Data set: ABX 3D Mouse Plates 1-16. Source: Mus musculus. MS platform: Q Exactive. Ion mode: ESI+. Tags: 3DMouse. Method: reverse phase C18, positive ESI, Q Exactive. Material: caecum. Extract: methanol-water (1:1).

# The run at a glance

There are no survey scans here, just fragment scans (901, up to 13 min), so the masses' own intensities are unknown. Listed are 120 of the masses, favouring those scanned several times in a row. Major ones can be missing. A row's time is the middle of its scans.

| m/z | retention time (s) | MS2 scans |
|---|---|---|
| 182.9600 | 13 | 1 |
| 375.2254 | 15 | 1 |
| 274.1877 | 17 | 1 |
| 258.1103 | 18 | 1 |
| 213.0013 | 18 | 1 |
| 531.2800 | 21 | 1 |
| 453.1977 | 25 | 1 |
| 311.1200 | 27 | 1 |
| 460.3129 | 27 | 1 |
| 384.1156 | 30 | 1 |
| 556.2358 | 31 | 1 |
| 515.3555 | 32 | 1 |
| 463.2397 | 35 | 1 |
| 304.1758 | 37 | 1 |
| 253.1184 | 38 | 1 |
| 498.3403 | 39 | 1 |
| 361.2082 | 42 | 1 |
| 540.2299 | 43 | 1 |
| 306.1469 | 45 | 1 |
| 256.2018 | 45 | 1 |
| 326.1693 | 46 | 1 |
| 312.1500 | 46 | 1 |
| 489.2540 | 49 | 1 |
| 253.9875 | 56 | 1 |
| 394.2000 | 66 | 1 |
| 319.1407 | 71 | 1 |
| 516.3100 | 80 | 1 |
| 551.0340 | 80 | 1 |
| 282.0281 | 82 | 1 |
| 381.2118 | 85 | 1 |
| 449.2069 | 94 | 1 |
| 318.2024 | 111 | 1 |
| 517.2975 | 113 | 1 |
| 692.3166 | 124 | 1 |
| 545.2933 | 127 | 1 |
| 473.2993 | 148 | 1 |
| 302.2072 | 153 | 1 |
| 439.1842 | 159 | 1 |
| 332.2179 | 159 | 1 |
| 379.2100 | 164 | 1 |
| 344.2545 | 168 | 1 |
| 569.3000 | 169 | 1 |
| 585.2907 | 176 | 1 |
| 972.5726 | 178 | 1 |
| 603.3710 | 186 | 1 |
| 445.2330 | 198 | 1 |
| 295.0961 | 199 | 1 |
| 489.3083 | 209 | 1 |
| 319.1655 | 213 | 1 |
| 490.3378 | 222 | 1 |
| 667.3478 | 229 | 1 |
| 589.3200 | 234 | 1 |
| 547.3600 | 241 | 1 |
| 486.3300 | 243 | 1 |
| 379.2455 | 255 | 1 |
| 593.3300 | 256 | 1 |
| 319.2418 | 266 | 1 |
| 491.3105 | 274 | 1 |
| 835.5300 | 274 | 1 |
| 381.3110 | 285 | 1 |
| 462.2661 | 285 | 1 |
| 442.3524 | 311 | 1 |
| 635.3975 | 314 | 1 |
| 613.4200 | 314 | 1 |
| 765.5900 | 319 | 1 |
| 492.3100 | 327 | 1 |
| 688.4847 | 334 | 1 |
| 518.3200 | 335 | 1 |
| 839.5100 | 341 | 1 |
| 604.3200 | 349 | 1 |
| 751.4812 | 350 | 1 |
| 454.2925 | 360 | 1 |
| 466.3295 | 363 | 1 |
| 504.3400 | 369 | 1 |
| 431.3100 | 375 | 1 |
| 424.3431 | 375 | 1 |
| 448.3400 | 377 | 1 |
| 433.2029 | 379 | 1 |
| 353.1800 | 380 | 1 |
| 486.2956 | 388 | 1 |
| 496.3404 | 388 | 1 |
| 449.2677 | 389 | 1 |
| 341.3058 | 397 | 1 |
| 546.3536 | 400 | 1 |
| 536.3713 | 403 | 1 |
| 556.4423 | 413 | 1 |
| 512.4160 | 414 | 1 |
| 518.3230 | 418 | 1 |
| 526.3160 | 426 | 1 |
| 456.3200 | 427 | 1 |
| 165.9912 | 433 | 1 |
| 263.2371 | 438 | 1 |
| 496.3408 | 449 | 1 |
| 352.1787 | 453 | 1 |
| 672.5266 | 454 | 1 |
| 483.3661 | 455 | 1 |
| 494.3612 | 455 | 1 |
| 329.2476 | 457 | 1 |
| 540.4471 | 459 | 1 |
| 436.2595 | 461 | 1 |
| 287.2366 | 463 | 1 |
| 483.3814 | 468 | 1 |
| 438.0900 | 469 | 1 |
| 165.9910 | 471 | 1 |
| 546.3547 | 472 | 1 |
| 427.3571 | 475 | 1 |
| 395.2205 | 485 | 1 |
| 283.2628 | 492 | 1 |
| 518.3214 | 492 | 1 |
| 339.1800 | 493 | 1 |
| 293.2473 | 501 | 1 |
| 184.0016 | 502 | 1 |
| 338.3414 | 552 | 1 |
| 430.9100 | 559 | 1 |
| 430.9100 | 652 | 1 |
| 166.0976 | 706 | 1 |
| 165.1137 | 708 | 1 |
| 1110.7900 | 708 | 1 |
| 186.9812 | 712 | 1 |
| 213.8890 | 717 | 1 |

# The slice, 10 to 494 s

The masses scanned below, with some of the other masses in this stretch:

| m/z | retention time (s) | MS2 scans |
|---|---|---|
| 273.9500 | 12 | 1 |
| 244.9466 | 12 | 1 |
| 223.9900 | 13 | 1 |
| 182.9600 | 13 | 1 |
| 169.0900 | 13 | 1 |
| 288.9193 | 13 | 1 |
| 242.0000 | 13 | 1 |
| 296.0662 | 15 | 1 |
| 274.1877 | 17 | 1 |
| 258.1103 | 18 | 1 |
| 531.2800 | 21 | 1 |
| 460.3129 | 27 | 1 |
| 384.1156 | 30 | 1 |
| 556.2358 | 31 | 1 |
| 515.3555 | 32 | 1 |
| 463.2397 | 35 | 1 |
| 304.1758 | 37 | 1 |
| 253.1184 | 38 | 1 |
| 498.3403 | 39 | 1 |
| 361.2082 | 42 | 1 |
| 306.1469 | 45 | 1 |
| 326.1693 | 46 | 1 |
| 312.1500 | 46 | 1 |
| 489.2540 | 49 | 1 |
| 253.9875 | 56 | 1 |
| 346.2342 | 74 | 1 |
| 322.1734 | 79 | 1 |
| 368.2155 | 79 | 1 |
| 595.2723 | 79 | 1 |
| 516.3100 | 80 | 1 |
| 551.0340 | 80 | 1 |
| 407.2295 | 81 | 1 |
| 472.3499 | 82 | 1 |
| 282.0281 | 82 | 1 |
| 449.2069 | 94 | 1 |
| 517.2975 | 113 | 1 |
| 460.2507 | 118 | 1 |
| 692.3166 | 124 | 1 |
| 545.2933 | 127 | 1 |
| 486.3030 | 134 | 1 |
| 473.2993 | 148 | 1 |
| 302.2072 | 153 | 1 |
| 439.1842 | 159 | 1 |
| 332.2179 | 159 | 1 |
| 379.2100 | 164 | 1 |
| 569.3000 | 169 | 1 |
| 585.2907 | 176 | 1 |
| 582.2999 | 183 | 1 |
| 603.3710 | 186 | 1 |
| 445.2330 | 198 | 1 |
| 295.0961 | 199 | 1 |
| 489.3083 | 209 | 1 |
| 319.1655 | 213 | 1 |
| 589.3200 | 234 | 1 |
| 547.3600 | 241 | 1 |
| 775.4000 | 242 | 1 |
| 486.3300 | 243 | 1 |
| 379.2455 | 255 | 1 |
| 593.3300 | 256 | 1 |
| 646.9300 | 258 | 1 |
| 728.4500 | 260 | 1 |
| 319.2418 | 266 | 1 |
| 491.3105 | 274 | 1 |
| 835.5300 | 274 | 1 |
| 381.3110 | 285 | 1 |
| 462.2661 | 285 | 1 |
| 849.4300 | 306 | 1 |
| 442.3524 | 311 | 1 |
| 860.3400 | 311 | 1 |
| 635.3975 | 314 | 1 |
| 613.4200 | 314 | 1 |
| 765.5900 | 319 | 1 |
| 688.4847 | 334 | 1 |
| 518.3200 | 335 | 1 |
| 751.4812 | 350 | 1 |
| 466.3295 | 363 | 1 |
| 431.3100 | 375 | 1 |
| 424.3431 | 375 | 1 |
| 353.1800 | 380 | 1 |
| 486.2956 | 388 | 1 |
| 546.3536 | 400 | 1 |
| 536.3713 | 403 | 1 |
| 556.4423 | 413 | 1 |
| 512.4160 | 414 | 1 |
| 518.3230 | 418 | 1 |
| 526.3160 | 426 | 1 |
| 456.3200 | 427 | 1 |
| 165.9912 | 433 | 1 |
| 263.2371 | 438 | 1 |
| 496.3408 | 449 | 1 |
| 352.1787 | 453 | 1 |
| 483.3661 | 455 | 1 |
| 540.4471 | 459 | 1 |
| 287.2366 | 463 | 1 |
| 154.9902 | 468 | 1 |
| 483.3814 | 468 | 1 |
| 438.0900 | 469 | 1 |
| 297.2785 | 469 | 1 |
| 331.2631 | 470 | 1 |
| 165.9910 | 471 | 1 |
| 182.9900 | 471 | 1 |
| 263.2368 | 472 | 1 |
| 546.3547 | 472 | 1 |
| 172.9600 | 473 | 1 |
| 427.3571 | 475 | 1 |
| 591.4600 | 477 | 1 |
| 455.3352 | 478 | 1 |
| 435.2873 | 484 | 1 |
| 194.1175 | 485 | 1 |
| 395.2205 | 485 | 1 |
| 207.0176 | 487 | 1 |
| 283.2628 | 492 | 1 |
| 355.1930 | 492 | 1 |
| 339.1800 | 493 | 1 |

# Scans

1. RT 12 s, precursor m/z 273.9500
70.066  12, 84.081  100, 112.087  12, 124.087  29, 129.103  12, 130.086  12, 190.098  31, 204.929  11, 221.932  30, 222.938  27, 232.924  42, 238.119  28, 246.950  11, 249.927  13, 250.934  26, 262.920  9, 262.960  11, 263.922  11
Likely inorganic or metal-containing ion. A better scan would help confirm this.

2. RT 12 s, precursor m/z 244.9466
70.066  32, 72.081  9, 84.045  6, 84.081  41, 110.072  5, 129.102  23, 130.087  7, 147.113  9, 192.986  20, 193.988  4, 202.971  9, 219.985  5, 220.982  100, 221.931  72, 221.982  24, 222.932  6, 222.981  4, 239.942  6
Likely inorganic or metal-containing ion. A better scan would help confirm this.

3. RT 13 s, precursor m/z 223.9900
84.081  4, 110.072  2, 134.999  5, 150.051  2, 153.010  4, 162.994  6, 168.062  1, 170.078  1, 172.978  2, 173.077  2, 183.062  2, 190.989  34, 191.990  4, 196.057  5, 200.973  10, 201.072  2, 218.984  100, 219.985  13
Likely metal adduct ion.

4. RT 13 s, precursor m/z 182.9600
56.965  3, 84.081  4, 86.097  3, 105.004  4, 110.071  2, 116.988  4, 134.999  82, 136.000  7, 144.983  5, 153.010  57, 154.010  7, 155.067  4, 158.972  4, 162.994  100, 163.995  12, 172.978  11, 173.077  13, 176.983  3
Likely calcium adduct ion: CaC6H2NO2Na+.

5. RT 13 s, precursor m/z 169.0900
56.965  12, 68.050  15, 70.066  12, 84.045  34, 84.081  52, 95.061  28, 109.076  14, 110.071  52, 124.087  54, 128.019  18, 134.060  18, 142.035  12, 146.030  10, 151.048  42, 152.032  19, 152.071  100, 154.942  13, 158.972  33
Unassigned.

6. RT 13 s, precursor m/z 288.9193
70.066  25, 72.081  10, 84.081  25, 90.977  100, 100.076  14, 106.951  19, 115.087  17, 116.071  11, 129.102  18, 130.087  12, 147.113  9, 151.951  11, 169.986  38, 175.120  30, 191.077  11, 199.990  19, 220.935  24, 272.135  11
Likely inorganic or metal-containing ion. A better scan would help confirm this.

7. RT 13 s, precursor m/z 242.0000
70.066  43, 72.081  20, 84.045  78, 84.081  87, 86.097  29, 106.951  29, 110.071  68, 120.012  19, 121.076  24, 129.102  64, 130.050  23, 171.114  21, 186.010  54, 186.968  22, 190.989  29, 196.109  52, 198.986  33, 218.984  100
Likely inorganic or metal-containing ion. A better scan would help confirm this.

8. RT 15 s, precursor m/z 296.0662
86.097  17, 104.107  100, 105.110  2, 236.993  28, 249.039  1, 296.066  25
[M+K]+ of C8H20NO6P, probably Glycero-3-phosphocholine, C[N+](C)(C)CCOP(=O)([O-])OCC(O)CO.
Chance of each structure for C8H20NO6P [M+K]+: Glycero-3-phosphocholine, C[N+](C)(C)CCOP(=O)([O-])OCC(O)CO, p=0.87; something else, p=0.13
Assigned peaks: m/z 86.097 C5H12N+; m/z 104.107 C5H14NO+ choline; m/z 236.993 C5H11KO6P+ from *CCOP(=O)([O-])OCC(O)CO; m/z 296.066 C8H20KNO6P+ precursor

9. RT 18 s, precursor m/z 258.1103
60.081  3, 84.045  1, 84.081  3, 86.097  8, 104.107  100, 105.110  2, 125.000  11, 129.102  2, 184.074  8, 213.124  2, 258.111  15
Appears at about the same time as scan 8, and together they fit one molecule, C8H20NO6P, as [M+K]+ there and [M+H]+ here. Putatively Glycero-3-phosphocholine (C8H20NO6P, [M+H]+): C[N+](C)(C)CCOP(=O)([O-])OCC(O)CO.
Assigned peaks: m/z 60.081 C3H10N+; m/z 86.097 C5H12N+; m/z 104.107 C5H14NO+; m/z 125.000 C2H6O4P+; m/z 184.074 C5H15NO4P+; m/z 258.111 C8H21NO6P+ precursor

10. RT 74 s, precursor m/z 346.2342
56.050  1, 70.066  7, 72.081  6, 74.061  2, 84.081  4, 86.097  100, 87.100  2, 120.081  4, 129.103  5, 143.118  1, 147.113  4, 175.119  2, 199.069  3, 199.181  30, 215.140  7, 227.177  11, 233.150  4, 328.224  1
[M+H]+ of C16H31N3O5; a weak lead is Leu-Leu-Thr, CC(C)CC(N)C(=O)NC(CC(C)C)C(=O)NC(C(=O)O)C(C)O or something close to it. Likely class: Polypeptides.
Assigned peaks: m/z 70.066 C4H8N+; m/z 72.081 C4H10N+; m/z 84.081 C5H10N+; m/z 86.097 C5H12N+; m/z 120.081 C8H10N+; m/z 129.103 C6H13N2O+; m/z 147.113 C6H15N2O2+; m/z 199.181 C11H23N2O+; m/z 215.140 C10H19N2O3+; m/z 227.177 C12H23N2O2+

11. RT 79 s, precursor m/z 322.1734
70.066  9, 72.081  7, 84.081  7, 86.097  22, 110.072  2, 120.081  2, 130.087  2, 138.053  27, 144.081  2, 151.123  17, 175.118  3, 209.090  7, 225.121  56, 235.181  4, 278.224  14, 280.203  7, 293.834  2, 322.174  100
Ion C14H25N3NaO4+, likely [M+Na]+ of C14H25N3O4; structure open.
Chance of each structure for C14H25N3O4 [M+Na]+: Leu-Ala-Pro, CC(C)CC(N)C(=O)NC(C)C(=O)N1CCCC1C(=O)O, p=0.22; Ile-Ala-Pro, CCC(C)C(N)C(=O)NC(C)C(=O)N1CCCC1C(=O)O, p=0.10; something else, p=0.68
Assigned peaks: m/z 70.066 C4H8N+; m/z 72.081 C4H10N+; m/z 84.081 C5H10N+; m/z 86.097 C5H12N+; m/z 120.081 C8H10N+; m/z 138.053 C5H9NNaO2+; m/z 144.081 C10H10N+; m/z 151.123 C9H15N2+; m/z 209.090 C8H14N2NaO3+; m/z 225.121 C9H18N2NaO3+; m/z 235.181 C14H23N2O+; m/z 322.174 C14H25N3NaO4+ precursor

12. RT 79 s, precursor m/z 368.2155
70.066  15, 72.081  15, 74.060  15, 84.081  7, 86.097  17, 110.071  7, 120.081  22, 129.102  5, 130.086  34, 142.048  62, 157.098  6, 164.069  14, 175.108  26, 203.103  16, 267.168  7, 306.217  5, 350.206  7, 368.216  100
Elutes with scan 10, and the two masses fit one molecule, C16H31N3O5, as [M+H]+ there and [M+Na]+ here. So this ion is probably C16H31N3NaO5+.
Assigned peaks: m/z 70.066 C4H8N+; m/z 72.081 C4H10N+; m/z 74.060 C3H8NO+; m/z 84.081 C5H10N+; m/z 86.097 C5H12N+; m/z 110.071 C5H8N3+; m/z 120.081 C8H10N+; m/z 129.102 C6H13N2O+; m/z 130.086 C6H12NO2+; m/z 142.048 C4H9NNaO3+; m/z 157.098 C7H13N2O2+; m/z 164.069 C7H11NNaO2+; m/z 175.108 C7H15N2O3+; m/z 203.103 C8H15N2O4+; m/z 267.168 C12H24N2NaO3+; m/z 350.206 C16H29N3NaO4+; m/z 368.216 C16H31N3NaO5+ precursor

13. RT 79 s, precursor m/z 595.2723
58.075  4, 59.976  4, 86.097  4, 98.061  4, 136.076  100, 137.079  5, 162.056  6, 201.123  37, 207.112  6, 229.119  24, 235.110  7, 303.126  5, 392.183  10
Ion C26H39N6O10+, likely [M+H]+ of C26H38N6O10; structure open.
Chance of each structure for C26H38N6O10 [M+H]+: CC(C)CC(NC(=O)C(N)CC(=O)O)C(=O)NC(Cc1ccc(O)cc1)C(=O)NC(C)C(=O)NC(CC(N)=O)C(=O)O (in silico), p=0.12; something else, p=0.88
Assigned peaks: m/z 86.097 C5H12N+; m/z 136.076 C8H10NO+; m/z 162.056 C9H8NO2+; m/z 201.123 C9H17N2O3+; m/z 392.183 C19H26N3O6+

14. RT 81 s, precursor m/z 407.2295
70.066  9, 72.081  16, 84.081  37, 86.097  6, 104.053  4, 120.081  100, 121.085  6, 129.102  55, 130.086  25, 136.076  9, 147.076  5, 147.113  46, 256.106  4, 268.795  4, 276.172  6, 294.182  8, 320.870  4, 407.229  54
Ion C20H31N4O5+, likely [M+H]+ of C20H30N4O5; structure open. Likely class: Polypeptides.
Chance of each structure for C20H30N4O5 [M+H]+: CC(=O)NC(C)C(=O)NC(Cc1ccccc1)C(=O)NC(CCCCN)C(=O)O (in silico), p=0.22; something else, p=0.78
Assigned peaks: m/z 70.066 C4H8N+; m/z 72.081 C4H10N+; m/z 84.081 C5H10N+; m/z 86.097 C5H12N+; m/z 120.081 C8H10N+; m/z 129.102 C6H13N2O+; m/z 130.086 C6H12NO2+; m/z 136.076 C8H10NO+; m/z 147.076 C5H11N2O3+; m/z 147.113 C6H15N2O2+; m/z 276.172 C15H22N3O2+; m/z 294.182 C15H24N3O3+; m/z 407.229 C20H31N4O5+ precursor

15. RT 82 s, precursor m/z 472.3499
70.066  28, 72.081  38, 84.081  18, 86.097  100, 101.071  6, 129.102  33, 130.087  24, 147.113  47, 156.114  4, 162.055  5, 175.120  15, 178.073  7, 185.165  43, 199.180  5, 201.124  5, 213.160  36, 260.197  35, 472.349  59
Ion C23H46N5O5+, likely [M+H]+ of C23H45N5O5; structure open. Likely class: Polypeptides.
Assigned peaks: m/z 70.066 C4H8N+; m/z 72.081 C4H10N+; m/z 84.081 C5H10N+; m/z 86.097 C5H12N+; m/z 101.071 C4H9N2O+; m/z 129.102 C6H13N2O+; m/z 130.087 C6H12NO2+; m/z 147.113 C6H15N2O2+; m/z 156.114 C7H14N3O+; m/z 162.055 C9H8NO2+; m/z 175.120 C6H15N4O2+; m/z 178.073 C7H8N5O+; m/z 185.165 C10H21N2O+; m/z 199.180 C11H23N2O+; m/z 201.124 C9H17N2O3+; m/z 213.160 C11H21N2O2+; m/z 260.197 C12H26N3O3+; m/z 472.349 C23H46N5O5+ precursor

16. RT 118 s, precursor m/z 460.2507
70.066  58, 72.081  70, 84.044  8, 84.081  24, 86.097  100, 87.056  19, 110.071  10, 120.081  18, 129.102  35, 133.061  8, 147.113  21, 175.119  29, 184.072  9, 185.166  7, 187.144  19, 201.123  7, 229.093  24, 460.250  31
Fragments with one fitting formula: 147.113 C6H15N2O2+, 129.102 C6H13N2O+, 120.081 C8H10N+, 110.071 C5H8N3+, 87.056 C3H7N2O+, 86.097 C5H12N+, 84.081 C5H10N+, 84.044 C4H6NO+, 72.081 C4H10N+, 70.066 C4H8N+.

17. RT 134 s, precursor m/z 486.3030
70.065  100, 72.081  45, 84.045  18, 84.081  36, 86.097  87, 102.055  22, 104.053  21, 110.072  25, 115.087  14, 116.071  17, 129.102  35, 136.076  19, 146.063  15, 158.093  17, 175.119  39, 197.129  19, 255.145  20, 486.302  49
Ion C21H40N7O6+, likely [M+H]+ of C21H39N7O6; structure open. A better scan would help confirm this.
Assigned peaks: m/z 70.065 C4H8N+; m/z 72.081 C4H10N+; m/z 84.045 C4H6NO+; m/z 84.081 C5H10N+; m/z 86.097 C5H12N+; m/z 102.055 C4H8NO2+; m/z 110.072 C5H8N3+; m/z 115.087 C5H11N2O+; m/z 116.071 C5H10NO2+; m/z 129.102 C6H13N2O+; m/z 136.076 C8H10NO+; m/z 158.093 C6H12N3O2+; m/z 175.119 C6H15N4O2+; m/z 197.129 C10H17N2O2+; m/z 255.145 C11H19N4O3+; m/z 486.302 C21H40N7O6+ precursor

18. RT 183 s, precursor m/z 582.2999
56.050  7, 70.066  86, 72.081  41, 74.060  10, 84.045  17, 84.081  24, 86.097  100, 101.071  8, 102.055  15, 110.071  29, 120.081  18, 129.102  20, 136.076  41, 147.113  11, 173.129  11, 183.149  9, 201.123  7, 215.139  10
Candidate ion formulas, none certain: C32H44N3O5S+ 0.08. Fragments with one fitting formula: 147.113 C6H15N2O2+, 120.081 C8H10N+, 110.071 C5H8N3+, 102.055 C4H8NO2+, 101.071 C4H9N2O+, 86.097 C5H12N+, 84.081 C5H10N+, 84.045 C4H6NO+, 74.060 C3H8NO+, 72.081 C4H10N+, 70.066 C4H8N+, 56.050 C3H6N+.

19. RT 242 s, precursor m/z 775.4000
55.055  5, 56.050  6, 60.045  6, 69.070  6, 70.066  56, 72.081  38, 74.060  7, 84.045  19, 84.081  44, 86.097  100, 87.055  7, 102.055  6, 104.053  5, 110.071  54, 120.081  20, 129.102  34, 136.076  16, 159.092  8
Fragments with one fitting formula: 159.092 C10H11N2+, 136.076 C8H10NO+, 120.081 C8H10N+, 110.071 C5H8N3+, 102.055 C4H8NO2+, 87.055 C3H7N2O+, 86.097 C5H12N+, 84.081 C5H10N+, 84.045 C4H6NO+, 74.060 C3H8NO+, 72.081 C4H10N+, 70.066 C4H8N+, 69.070 C5H9+, 60.045 C2H6NO+, 56.050 C3H6N+.

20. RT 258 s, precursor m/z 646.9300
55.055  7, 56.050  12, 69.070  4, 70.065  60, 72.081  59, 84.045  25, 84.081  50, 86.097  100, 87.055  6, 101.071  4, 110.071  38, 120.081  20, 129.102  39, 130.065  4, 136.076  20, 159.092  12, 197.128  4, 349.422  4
Fragments with one fitting formula: 159.092 C10H11N2+, 136.076 C8H10NO+, 120.081 C8H10N+, 110.071 C5H8N3+, 87.055 C3H7N2O+, 86.097 C5H12N+, 84.081 C5H10N+, 84.045 C4H6NO+, 72.081 C4H10N+, 70.065 C4H8N+, 56.050 C3H6N+, 55.055 C4H7+.

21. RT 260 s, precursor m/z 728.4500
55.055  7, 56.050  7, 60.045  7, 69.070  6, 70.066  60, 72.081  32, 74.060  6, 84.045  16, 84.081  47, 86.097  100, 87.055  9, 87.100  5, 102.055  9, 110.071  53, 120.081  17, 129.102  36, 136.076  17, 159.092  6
Fragments with one fitting formula: 159.092 C10H11N2+, 136.076 C8H10NO+, 120.081 C8H10N+, 110.071 C5H8N3+, 102.055 C4H8NO2+, 87.055 C3H7N2O+, 86.097 C5H12N+, 84.081 C5H10N+, 84.045 C4H6NO+, 74.060 C3H8NO+, 72.081 C4H10N+, 70.066 C4H8N+, 69.070 C5H9+, 60.045 C2H6NO+, 56.050 C3H6N+, 55.055 C4H7+.

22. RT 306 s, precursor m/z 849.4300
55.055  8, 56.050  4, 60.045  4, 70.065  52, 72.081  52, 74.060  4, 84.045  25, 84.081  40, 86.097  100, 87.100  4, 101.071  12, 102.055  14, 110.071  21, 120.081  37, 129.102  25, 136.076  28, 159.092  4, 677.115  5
Fragments with one fitting formula: 120.081 C8H10N+, 110.071 C5H8N3+, 102.055 C4H8NO2+, 101.071 C4H9N2O+, 86.097 C5H12N+, 84.081 C5H10N+, 84.045 C4H6NO+, 72.081 C4H10N+, 70.065 C4H8N+, 55.055 C4H7+.

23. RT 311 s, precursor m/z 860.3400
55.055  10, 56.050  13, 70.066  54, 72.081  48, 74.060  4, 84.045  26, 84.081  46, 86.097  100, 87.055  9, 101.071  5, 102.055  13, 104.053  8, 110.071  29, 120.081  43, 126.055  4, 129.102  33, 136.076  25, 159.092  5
Fragments with one fitting formula: 159.092 C10H11N2+, 120.081 C8H10N+, 110.071 C5H8N3+, 102.055 C4H8NO2+, 101.071 C4H9N2O+, 87.055 C3H7N2O+, 86.097 C5H12N+, 84.081 C5H10N+, 84.045 C4H6NO+, 72.081 C4H10N+, 70.066 C4H8N+, 56.050 C3H6N+, 55.055 C4H7+.

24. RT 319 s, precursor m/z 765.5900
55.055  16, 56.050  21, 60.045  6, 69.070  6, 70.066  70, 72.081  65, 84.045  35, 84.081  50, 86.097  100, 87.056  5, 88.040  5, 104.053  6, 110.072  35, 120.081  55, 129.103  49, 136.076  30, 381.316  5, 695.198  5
Fragments with one fitting formula: 136.076 C8H10NO+, 129.103 C6H13N2O+, 120.081 C8H10N+, 86.097 C5H12N+, 84.081 C5H10N+, 84.045 C4H6NO+, 72.081 C4H10N+, 70.066 C4H8N+, 69.070 C5H9+, 60.045 C2H6NO+, 56.050 C3H6N+, 55.055 C4H7+.

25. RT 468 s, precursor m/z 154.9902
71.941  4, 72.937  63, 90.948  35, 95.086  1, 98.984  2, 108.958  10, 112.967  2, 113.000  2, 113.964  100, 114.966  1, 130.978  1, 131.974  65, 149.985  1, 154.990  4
Likely inorganic or metal-containing ion.

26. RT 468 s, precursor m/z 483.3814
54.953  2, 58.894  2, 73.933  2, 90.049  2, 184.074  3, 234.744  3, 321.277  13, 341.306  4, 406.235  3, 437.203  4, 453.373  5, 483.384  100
Tentative composition C30H52NaO3+.

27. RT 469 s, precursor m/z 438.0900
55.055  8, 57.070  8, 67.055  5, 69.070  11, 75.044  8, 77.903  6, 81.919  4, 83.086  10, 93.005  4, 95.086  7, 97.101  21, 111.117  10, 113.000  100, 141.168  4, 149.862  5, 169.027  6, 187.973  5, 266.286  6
Fragments with one fitting formula: 111.117 C8H15+, 97.101 C7H13+, 95.086 C7H11+, 83.086 C6H11+, 75.044 C3H7O2+, 69.070 C5H9+, 67.055 C5H7+, 57.070 C4H9+, 55.055 C4H7+.

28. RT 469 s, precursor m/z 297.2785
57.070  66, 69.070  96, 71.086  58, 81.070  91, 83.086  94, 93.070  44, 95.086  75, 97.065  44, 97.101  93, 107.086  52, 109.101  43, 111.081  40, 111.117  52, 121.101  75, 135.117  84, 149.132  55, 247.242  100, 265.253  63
A weak lead: FA 18:1 methyl ester, C19H36O2, [M+H]+.
Assigned peaks: m/z 57.070 C4H9+; m/z 69.070 C5H9+; m/z 71.086 C5H11+; m/z 81.070 C6H9+; m/z 83.086 C6H11+; m/z 93.070 C7H9+; m/z 95.086 C7H11+; m/z 97.065 C6H9O+; m/z 97.101 C7H13+; m/z 107.086 C8H11+; m/z 109.101 C8H13+; m/z 111.081 C7H11O+; m/z 111.117 C8H15+; m/z 121.101 C9H13+; m/z 135.117 C10H15+; m/z 149.132 C11H17+; m/z 247.242 C18H31+; m/z 265.253 C18H33O+

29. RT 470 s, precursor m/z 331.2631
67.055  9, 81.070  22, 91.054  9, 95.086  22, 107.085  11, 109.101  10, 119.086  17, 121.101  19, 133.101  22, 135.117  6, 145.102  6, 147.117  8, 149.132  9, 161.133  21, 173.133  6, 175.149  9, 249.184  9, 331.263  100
A weak lead: FA 22:4;O, C22H36O3, [M+H-H2O]+.
Assigned peaks: m/z 67.055 C5H7+; m/z 81.070 C6H9+; m/z 91.054 C7H7+; m/z 95.086 C7H11+; m/z 107.085 C8H11+; m/z 109.101 C8H13+; m/z 119.086 C9H11+; m/z 121.101 C9H13+; m/z 133.101 C10H13+; m/z 135.117 C10H15+; m/z 145.102 C11H13+; m/z 147.117 C11H15+; m/z 149.132 C11H17+; m/z 161.133 C12H17+; m/z 173.133 C13H17+; m/z 175.149 C13H19+; m/z 249.184 C16H25O2+; m/z 331.263 C22H35O2+ precursor

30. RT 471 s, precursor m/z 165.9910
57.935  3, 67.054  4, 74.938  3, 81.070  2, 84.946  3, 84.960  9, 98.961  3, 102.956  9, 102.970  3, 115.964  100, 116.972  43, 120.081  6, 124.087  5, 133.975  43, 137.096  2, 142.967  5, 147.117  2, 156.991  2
Likely inorganic or metal-containing ion.

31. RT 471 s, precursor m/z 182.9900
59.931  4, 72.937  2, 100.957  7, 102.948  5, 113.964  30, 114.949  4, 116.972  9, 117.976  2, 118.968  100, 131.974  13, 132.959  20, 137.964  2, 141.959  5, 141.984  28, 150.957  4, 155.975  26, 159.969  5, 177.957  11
Likely inorganic or metal-containing ion.

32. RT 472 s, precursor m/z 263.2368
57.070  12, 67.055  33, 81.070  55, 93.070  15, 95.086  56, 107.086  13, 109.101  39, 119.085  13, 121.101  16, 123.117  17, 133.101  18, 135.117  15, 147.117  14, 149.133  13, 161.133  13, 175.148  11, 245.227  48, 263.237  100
The ion is C18H31O+. Likely class: Fatty Acyls.
Assigned peaks: m/z 57.070 C4H9+; m/z 67.055 C5H7+; m/z 81.070 C6H9+; m/z 93.070 C7H9+; m/z 95.086 C7H11+; m/z 107.086 C8H11+; m/z 109.101 C8H13+; m/z 119.085 C9H11+; m/z 121.101 C9H13+; m/z 123.117 C9H15+; m/z 133.101 C10H13+; m/z 135.117 C10H15+; m/z 147.117 C11H15+; m/z 149.133 C11H17+; m/z 161.133 C12H17+; m/z 175.148 C13H19+; m/z 245.227 C18H29+; m/z 263.237 C18H31O+ precursor

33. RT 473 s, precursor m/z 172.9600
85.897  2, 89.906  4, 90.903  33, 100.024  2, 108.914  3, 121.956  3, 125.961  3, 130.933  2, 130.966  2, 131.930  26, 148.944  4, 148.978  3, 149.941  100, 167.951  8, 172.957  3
Likely inorganic or metal-containing ion.

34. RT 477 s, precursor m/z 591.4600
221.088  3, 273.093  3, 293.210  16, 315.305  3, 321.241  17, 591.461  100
Tentative composition C34H64NaO6+.
Chance of each structure for C34H64O6 [M+Na]+: 4,7-di(nonanoyloxy)heptyl nonanoate, CCCCCCCCC(=O)OCCCC(CCCOC(=O)CCCCCCCC)OC(=O)CCCCCCCC, p=0.22; something else, p=0.78
Assigned peaks: m/z 293.210 C16H30NaO3+; m/z 315.305 C23H39+; m/z 321.241 C18H34NaO3+; m/z 591.461 C34H64NaO6+ precursor

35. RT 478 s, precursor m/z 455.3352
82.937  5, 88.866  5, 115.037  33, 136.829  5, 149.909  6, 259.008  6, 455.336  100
Tentative composition C24H48NaO6+.
Assigned peaks: m/z 115.037 C3H8NaO3+; m/z 455.336 C24H48NaO6+ precursor

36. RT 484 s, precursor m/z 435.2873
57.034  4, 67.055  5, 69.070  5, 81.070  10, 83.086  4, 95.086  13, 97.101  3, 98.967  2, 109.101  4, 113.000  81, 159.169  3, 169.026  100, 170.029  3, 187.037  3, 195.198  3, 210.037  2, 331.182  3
Ion C22H44O6P+, likely [M+H]+ of C22H43O6P; structure open.
Chance of each structure for C22H43O6P [M+H]+: CCCCCCCCC=CCCCCCCC=COCC(O)COP(=O)(O)OC (in silico), p=0.15; something else, p=0.85
Assigned peaks: m/z 57.034 C3H5O+; m/z 67.055 C5H7+; m/z 69.070 C5H9+; m/z 81.070 C6H9+; m/z 83.086 C6H11+; m/z 95.086 C7H11+; m/z 109.101 C8H13+; m/z 113.000 CH6O4P+; m/z 169.026 C4H10O5P+

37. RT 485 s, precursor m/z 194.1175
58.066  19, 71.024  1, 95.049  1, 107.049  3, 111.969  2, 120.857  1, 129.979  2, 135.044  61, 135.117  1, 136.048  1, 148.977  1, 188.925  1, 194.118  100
Tentatively (4-carboxyphenyl)methyl-trimethylazanium, C[N+](C)(C)Cc1ccc(C(=O)O)cc1 (C11H16NO2, [M]+).
Chance of each structure for C11H16NO2 [M]+: (4-carboxyphenyl)methyl-trimethylazanium, C[N+](C)(C)Cc1ccc(C(=O)O)cc1, p=0.58; (3-carboxyphenyl)methyl-trimethylazanium, C[N+](C)(C)Cc1cccc(C(=O)O)c1, p=0.06; something else, p=0.36
Assigned peaks: m/z 58.066 C3H8N+; m/z 107.049 C7H7O+; m/z 135.044 C8H7O2+; m/z 194.118 C11H16NO2+ precursor

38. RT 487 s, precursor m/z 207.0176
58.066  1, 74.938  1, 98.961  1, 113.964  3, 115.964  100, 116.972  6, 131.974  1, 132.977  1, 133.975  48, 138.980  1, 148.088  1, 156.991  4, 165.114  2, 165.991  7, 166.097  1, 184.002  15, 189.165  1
Likely inorganic or metal-containing ion. A better scan would help confirm this.

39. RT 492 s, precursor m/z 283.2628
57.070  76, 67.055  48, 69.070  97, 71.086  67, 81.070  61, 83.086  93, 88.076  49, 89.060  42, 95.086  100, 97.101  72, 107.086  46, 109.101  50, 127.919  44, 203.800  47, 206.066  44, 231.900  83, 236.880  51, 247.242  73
Ion C18H35O2+, likely [M+H]+ of C18H34O2; structure open. A better scan would help confirm this.
Assigned peaks: m/z 57.070 C4H9+; m/z 67.055 C5H7+; m/z 69.070 C5H9+; m/z 71.086 C5H11+; m/z 81.070 C6H9+; m/z 83.086 C6H11+; m/z 95.086 C7H11+; m/z 97.101 C7H13+; m/z 107.086 C8H11+; m/z 109.101 C8H13+; m/z 247.242 C18H31+

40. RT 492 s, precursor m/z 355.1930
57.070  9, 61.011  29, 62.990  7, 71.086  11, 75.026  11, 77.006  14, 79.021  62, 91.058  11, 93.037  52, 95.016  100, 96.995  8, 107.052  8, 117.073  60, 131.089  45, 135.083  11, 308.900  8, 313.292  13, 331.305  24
Candidate ion formulas, none certain: C19H31O4S+ 0.40. Fragments with one fitting formula: 71.086 C5H11+, 57.070 C4H9+.

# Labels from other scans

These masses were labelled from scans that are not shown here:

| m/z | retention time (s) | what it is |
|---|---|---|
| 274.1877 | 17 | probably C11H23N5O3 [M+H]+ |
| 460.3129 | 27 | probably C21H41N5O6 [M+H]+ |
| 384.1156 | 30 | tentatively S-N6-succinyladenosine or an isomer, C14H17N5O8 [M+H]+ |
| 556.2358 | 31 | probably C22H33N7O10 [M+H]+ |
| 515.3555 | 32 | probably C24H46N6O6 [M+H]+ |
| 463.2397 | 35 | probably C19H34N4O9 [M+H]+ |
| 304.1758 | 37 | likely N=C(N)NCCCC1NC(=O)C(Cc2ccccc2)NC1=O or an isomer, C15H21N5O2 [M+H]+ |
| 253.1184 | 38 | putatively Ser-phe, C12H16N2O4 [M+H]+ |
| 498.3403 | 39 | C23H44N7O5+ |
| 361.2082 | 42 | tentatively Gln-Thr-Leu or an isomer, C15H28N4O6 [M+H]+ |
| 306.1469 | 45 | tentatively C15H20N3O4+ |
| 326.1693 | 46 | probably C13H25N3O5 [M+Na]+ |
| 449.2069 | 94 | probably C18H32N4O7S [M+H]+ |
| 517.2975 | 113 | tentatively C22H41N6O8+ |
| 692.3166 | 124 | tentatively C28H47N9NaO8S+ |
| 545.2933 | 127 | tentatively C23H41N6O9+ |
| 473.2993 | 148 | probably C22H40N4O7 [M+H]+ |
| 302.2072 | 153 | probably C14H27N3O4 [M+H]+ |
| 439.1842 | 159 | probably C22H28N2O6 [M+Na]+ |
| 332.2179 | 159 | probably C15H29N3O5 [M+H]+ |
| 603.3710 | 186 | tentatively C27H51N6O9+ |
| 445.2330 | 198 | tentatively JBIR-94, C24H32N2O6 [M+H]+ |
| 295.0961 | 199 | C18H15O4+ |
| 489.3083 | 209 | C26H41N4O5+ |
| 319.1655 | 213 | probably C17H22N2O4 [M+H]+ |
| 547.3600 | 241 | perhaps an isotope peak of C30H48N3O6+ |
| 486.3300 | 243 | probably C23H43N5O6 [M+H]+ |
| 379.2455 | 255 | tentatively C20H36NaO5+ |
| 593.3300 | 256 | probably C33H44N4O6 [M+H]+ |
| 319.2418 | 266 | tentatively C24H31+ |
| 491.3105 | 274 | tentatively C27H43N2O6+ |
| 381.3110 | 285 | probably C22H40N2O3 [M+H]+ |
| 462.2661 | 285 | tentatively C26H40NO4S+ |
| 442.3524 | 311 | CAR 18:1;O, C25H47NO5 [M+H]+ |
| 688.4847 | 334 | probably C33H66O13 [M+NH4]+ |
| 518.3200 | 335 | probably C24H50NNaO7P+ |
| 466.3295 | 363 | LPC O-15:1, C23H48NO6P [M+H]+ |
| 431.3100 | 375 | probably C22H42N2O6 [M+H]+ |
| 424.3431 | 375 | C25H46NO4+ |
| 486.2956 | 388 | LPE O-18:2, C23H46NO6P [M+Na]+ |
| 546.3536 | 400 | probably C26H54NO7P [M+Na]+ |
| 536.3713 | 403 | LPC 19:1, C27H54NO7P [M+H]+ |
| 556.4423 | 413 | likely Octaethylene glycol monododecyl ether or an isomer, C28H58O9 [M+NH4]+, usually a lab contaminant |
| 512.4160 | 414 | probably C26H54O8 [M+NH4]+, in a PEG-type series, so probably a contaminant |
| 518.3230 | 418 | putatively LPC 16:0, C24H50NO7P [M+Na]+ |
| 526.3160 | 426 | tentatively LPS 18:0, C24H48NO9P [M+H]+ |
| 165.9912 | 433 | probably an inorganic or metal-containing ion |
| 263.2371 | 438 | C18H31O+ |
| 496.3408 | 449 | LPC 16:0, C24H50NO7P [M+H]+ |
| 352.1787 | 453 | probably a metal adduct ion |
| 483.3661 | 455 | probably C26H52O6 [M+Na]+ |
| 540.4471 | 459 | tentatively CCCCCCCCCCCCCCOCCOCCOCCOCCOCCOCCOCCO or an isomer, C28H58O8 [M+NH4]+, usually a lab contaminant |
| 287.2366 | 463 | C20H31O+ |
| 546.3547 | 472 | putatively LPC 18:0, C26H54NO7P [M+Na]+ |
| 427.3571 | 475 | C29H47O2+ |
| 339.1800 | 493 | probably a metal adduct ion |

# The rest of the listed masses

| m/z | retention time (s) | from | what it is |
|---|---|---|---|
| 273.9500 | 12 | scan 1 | probably an inorganic or metal-containing ion |
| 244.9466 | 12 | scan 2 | probably an inorganic or metal-containing ion |
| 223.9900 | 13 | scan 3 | probably a metal adduct ion |
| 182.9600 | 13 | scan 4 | probably a calcium adduct ion |
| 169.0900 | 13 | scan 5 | not assigned |
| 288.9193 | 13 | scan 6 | probably an inorganic or metal-containing ion |
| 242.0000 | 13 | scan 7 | probably an inorganic or metal-containing ion |
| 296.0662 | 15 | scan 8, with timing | probably [M+K]+ of the molecule that gives 258.1103 (putatively Glycero-3-phosphocholine) |
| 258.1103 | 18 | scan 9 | putatively Glycero-3-phosphocholine, C8H20NO6P [M+H]+ |
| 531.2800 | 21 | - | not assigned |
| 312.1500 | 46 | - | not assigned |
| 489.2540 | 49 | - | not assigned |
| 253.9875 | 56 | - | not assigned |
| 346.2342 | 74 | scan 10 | tentatively Leu-Leu-Thr or an isomer, C16H31N3O5 [M+H]+ |
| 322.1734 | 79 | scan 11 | probably C14H25N3O4 [M+Na]+ |
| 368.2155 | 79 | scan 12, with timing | probably [M+Na]+ of the molecule that gives 346.2342 (tentatively Leu-Leu-Thr or an isomer) |
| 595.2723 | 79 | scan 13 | probably C26H38N6O10 [M+H]+ |
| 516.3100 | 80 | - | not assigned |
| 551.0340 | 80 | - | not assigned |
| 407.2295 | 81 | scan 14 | probably C20H30N4O5 [M+H]+ |
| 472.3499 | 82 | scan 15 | probably C23H45N5O5 [M+H]+ |
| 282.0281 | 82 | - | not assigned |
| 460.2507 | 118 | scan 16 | not assigned |
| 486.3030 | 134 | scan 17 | probably C21H39N7O6 [M+H]+ |
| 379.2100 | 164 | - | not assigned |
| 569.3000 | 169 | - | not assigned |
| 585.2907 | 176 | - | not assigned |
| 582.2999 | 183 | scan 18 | not assigned |
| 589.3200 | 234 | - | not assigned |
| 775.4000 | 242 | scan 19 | not assigned |
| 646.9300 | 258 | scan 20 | not assigned |
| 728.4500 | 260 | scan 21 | not assigned |
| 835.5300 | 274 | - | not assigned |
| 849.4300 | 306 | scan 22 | not assigned |
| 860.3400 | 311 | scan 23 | not assigned |
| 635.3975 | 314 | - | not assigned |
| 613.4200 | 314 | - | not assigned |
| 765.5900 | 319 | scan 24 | not assigned |
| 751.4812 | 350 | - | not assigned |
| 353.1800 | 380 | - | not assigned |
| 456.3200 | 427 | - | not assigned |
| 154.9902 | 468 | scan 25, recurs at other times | probably an inorganic or metal-containing ion (perhaps background, or a peak's tail) |
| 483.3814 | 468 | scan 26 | tentatively C30H52NaO3+ |
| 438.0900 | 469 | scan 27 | not assigned |
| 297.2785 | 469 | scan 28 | tentatively FA 18:1 methyl ester, C19H36O2 [M+H]+ |
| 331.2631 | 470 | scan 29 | tentatively FA 22:4;O, C22H36O3 [M+H-H2O]+ |
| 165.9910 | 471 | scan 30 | probably an inorganic or metal-containing ion |
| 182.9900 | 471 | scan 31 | probably an inorganic or metal-containing ion |
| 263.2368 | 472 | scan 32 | C18H31O+ |
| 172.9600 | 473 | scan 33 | probably an inorganic or metal-containing ion |
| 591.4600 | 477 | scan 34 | tentatively C34H64NaO6+ |
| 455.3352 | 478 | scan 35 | tentatively C24H48NaO6+ |
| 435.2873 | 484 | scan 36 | probably C22H43O6P [M+H]+ |
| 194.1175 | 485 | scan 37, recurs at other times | tentatively (4-carboxyphenyl)methyl-trimethylazanium, C11H16NO2 [M]+, usually a lab contaminant (perhaps background, or a peak's tail) |
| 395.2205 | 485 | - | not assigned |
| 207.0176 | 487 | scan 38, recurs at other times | probably an inorganic or metal-containing ion (perhaps background, or a peak's tail) |
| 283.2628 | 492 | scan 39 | probably C18H34O2 [M+H]+ |
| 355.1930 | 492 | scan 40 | not assigned |

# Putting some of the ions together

- At 18 s, 2 masses probably come from one molecule, putatively Glycero-3-phosphocholine (C8H20NO6P): 258.1103 [M+H]+ and 296.0662 [M+K]+.
- At 74 s, 2 masses probably come from one molecule, tentatively Leu-Leu-Thr or an isomer (C16H31N3O5): 346.2342 [M+H]+ and 368.2155 [M+Na]+.